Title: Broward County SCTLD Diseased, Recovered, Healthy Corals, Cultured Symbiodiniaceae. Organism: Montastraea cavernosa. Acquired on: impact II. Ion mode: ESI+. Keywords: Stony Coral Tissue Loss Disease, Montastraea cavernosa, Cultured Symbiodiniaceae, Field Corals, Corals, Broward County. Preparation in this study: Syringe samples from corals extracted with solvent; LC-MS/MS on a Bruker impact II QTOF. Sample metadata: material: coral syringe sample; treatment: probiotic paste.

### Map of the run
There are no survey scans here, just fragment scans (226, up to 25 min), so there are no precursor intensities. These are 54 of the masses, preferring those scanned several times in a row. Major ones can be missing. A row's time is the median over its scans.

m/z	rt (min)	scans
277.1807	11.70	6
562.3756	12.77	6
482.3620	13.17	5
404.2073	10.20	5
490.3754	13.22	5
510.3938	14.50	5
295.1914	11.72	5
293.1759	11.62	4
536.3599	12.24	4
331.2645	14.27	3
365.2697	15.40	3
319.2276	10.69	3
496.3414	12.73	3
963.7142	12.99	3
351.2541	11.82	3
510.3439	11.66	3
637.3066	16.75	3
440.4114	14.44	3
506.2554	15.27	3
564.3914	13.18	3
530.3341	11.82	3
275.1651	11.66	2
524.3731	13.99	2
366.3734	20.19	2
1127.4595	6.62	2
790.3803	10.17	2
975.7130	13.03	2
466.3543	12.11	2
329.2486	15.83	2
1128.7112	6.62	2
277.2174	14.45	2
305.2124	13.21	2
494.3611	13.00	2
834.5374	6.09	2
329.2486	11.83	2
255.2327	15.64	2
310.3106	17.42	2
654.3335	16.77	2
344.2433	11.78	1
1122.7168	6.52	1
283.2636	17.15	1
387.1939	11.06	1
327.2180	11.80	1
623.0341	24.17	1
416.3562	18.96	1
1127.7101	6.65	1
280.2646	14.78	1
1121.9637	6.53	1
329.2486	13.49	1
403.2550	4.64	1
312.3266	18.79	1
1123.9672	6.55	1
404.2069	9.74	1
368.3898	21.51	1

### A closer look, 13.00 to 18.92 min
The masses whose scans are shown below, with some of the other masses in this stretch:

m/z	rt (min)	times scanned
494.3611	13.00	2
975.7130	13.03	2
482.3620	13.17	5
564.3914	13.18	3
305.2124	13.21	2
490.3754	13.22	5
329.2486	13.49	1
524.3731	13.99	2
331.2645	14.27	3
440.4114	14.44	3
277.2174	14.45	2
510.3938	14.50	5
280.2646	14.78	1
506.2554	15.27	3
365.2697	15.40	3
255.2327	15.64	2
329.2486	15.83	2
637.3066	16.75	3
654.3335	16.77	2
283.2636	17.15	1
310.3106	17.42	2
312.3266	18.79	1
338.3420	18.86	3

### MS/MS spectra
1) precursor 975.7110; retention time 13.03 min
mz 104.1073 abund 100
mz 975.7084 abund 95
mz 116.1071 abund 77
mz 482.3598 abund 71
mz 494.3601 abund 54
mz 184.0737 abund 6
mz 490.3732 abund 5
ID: By mass alone: 116.1071 C6H14NO+, 104.1073 C5H14NO+. Commonly read as 104.1073 (choline), though other structures fit.

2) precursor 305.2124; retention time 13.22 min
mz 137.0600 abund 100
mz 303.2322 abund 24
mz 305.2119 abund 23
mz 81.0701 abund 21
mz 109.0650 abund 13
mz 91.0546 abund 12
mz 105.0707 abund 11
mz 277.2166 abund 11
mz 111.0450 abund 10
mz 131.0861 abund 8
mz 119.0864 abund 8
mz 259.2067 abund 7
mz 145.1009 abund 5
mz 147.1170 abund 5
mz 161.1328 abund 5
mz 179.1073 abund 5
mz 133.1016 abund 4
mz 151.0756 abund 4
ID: The ion is C19H29O3+.
Annotated peaks:
81.0701 = C6H9+
91.0546 = C7H7+
105.0707 = C8H9+
109.0650 = C7H9O+
111.0450 = C6H7O2+
119.0864 = C9H11+
131.0861 = C10H11+
133.1016 = C10H13+
137.0600 = C8H9O2+
145.1009 = C11H13+
147.1170 = C11H15+
151.0756 = C9H11O2+
161.1328 = C12H17+
179.1073 = C11H15O2+
259.2067 = C18H27O+ loss of CH2O2
277.2166 = C18H29O2+ loss of CO
305.2119 = C19H29O3+ precursor

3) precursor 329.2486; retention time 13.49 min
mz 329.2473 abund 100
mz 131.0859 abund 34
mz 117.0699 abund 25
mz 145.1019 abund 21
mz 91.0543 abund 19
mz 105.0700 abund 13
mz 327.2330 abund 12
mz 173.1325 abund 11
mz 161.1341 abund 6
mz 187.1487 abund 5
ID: The ion is C22H33O2+.
Annotated peaks:
91.0543 = C7H7+
105.0700 = C8H9+
117.0699 = C9H9+
131.0859 = C10H11+
145.1019 = C11H13+
173.1325 = C13H17+
187.1487 = C14H19+
329.2473 = C22H33O2+ precursor

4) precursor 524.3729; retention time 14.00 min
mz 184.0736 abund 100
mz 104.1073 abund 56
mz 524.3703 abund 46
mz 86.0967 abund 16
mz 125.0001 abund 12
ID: LPC 18:0, C26H54NO7P, [M+H]+; lysophosphatidylcholine by its class-specific fragments.
Annotated peaks:
86.0967 = C5H12N+
104.1073 = C5H14NO+
125.0001 = C2H6O4P+
184.0736 = C5H15NO4P+
524.3703 = C26H55NO7P+ precursor

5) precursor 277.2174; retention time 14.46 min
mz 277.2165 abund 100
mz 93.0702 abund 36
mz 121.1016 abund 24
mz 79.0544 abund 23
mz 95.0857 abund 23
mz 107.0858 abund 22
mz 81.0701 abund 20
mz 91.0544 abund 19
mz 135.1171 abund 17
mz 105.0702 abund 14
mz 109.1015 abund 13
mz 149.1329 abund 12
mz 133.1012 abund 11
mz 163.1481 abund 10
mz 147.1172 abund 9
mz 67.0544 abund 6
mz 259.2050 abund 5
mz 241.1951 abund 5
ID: The ion is C18H29O2+.
Annotated peaks:
67.0544 = C5H7+
79.0544 = C6H7+
81.0701 = C6H9+
91.0544 = C7H7+
93.0702 = C7H9+
95.0857 = C7H11+
105.0702 = C8H9+
107.0858 = C8H11+
109.1015 = C8H13+
121.1016 = C9H13+
133.1012 = C10H13+
135.1171 = C10H15+
147.1172 = C11H15+
149.1329 = C11H17+
163.1481 = C12H19+
241.1951 = C18H25+ loss of 2 H2O
277.2165 = C18H29O2+ precursor

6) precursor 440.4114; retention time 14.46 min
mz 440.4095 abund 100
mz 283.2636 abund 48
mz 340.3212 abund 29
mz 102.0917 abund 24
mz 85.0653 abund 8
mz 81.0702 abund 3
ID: The ion is C27H54NO3+.
Annotated peaks:
81.0702 = C6H9+
85.0653 = C5H9O+
102.0917 = C5H12NO+
283.2636 = C18H35O2+
340.3212 = C21H42NO2+
440.4095 = C27H54NO3+ precursor

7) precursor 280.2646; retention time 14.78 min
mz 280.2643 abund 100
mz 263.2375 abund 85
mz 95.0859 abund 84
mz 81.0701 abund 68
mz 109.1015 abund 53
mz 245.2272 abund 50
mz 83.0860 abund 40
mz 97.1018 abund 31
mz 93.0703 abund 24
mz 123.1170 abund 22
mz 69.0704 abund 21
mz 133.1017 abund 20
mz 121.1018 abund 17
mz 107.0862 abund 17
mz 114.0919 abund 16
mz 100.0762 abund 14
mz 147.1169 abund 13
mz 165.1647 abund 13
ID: The ion is C18H34NO+.
Annotated peaks:
69.0704 = C5H9+
81.0701 = C6H9+
83.0860 = C6H11+
93.0703 = C7H9+
95.0859 = C7H11+
97.1018 = C7H13+
100.0762 = C5H10NO+
107.0862 = C8H11+
109.1015 = C8H13+
114.0919 = C6H12NO+
121.1018 = C9H13+
123.1170 = C9H15+
133.1017 = C10H13+
147.1169 = C11H15+
165.1647 = C12H21+
245.2272 = C18H29+ loss of H2O + NH3
263.2375 = C18H31O+ loss of NH3
280.2643 = C18H34NO+ precursor

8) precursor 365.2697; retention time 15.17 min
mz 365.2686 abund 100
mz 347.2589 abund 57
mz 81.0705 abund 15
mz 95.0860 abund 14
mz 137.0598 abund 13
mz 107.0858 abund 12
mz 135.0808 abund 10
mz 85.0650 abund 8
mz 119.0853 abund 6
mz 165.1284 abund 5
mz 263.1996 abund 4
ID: The ion is C22H37O4+.
Ranked candidates for C22H36O4 [M+H]+:
CC(C)CCC1=C(O)C(C)(CCC(C)C)C(=O)C(C(=O)CC(C)C)=C1O, p=0.24
CC(C)=CCC(O)C1(C)C(O)=C(C(=O)CC(C)C)C(=O)C1CCC(C)C, p=0.11
CCCCC(C)(O)CC=CC1C=CC(=O)C1CCCCCCC(=O)OC, p=0.05
none of these, p=0.60
Annotated peaks:
81.0705 = C6H9+
85.0650 = C5H9O+
95.0860 = C7H11+
107.0858 = C8H11+
119.0853 = C9H11+
135.0808 = C9H11O+
137.0598 = C8H9O2+
165.1284 = C11H17O+
347.2589 = C22H35O3+ loss of H2O
365.2686 = C22H37O4+ precursor

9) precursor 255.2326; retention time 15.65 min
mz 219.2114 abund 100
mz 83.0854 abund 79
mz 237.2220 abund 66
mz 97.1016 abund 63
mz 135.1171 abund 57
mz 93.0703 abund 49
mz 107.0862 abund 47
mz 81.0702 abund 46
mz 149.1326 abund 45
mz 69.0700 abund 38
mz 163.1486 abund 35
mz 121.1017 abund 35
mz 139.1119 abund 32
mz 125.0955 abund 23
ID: The ion is C16H31O2+.
Annotated peaks:
69.0700 = C5H9+
81.0702 = C6H9+
83.0854 = C6H11+
93.0703 = C7H9+
97.1016 = C7H13+
107.0862 = C8H11+
121.1017 = C9H13+
125.0955 = C8H13O+
135.1171 = C10H15+
139.1119 = C9H15O+
219.2114 = C16H27+ loss of 2 H2O
237.2220 = C16H29O+ loss of H2O

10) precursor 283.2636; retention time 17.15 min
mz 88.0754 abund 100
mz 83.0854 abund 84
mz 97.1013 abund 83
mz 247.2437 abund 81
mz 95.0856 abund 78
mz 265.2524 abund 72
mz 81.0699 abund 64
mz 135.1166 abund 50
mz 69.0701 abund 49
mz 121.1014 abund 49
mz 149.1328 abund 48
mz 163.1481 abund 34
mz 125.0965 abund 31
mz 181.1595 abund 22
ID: C18H35O2+; most likely C18H34O2 as [M+H]+. No structure assigned.
Annotated peaks:
69.0701 = C5H9+
81.0699 = C6H9+
83.0854 = C6H11+
95.0856 = C7H11+
97.1013 = C7H13+
121.1014 = C9H13+
125.0965 = C8H13O+
135.1166 = C10H15+
149.1328 = C11H17+
181.1595 = C12H21O+
265.2524 = C18H33O+ loss of H2O

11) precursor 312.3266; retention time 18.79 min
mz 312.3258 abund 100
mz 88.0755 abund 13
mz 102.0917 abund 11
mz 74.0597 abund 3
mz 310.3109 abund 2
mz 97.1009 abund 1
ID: C20H42NO+; most likely C20H41NO as [M+H]+. No structure assigned.
Ranked candidates for C20H41NO [M+H]+:
Icosanamide, CCCCCCCCCCCCCCCCCCCC(N)=O, p=0.46
none of these, p=0.54
Annotated peaks:
74.0597 = C3H8NO+
88.0755 = C4H10NO+
97.1009 = C7H13+
102.0917 = C5H12NO+
312.3258 = C20H42NO+ precursor

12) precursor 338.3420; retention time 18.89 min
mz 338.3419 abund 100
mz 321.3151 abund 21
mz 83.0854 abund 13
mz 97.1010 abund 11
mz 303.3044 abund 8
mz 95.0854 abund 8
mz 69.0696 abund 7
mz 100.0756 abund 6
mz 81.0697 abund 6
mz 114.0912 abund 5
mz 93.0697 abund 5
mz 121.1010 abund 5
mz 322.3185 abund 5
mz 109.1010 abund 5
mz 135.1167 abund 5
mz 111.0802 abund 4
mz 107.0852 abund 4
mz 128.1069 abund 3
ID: C22H44NO+; most likely C22H43NO as [M+H]+. No structure assigned.
Annotated peaks:
69.0696 = C5H9+
81.0697 = C6H9+
83.0854 = C6H11+
93.0697 = C7H9+
95.0854 = C7H11+
97.1010 = C7H13+
100.0756 = C5H10NO+
107.0852 = C8H11+
109.1010 = C8H13+
111.0802 = C7H11O+
114.0912 = C6H12NO+
121.1010 = C9H13+
128.1069 = C7H14NO+
135.1167 = C10H15+
303.3044 = C22H39+ loss of H2O + NH3
321.3151 = C22H41O+ loss of NH3
338.3419 = C22H44NO+ precursor

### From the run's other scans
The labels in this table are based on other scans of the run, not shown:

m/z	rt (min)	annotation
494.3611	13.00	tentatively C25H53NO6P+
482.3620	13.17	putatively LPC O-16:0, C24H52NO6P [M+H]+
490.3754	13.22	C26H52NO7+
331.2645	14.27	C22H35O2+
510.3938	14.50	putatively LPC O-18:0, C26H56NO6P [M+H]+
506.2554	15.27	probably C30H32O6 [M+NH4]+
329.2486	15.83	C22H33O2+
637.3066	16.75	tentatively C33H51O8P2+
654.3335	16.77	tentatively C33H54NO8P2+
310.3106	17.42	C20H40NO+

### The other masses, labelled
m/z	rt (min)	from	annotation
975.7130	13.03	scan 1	unknown
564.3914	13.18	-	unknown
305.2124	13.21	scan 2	C19H29O3+
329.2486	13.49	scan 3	C22H33O2+
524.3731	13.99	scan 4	LPC 18:0, C26H54NO7P [M+H]+
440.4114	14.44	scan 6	C27H54NO3+
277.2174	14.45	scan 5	C18H29O2+
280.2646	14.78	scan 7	C18H34NO+
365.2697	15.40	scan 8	C22H37O4+
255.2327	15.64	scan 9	C16H31O2+
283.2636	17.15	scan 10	probably C18H34O2 [M+H]+
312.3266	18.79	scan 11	probably C20H41NO [M+H]+
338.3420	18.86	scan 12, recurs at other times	probably C22H43NO [M+H]+ (perhaps background, or a peak's tail)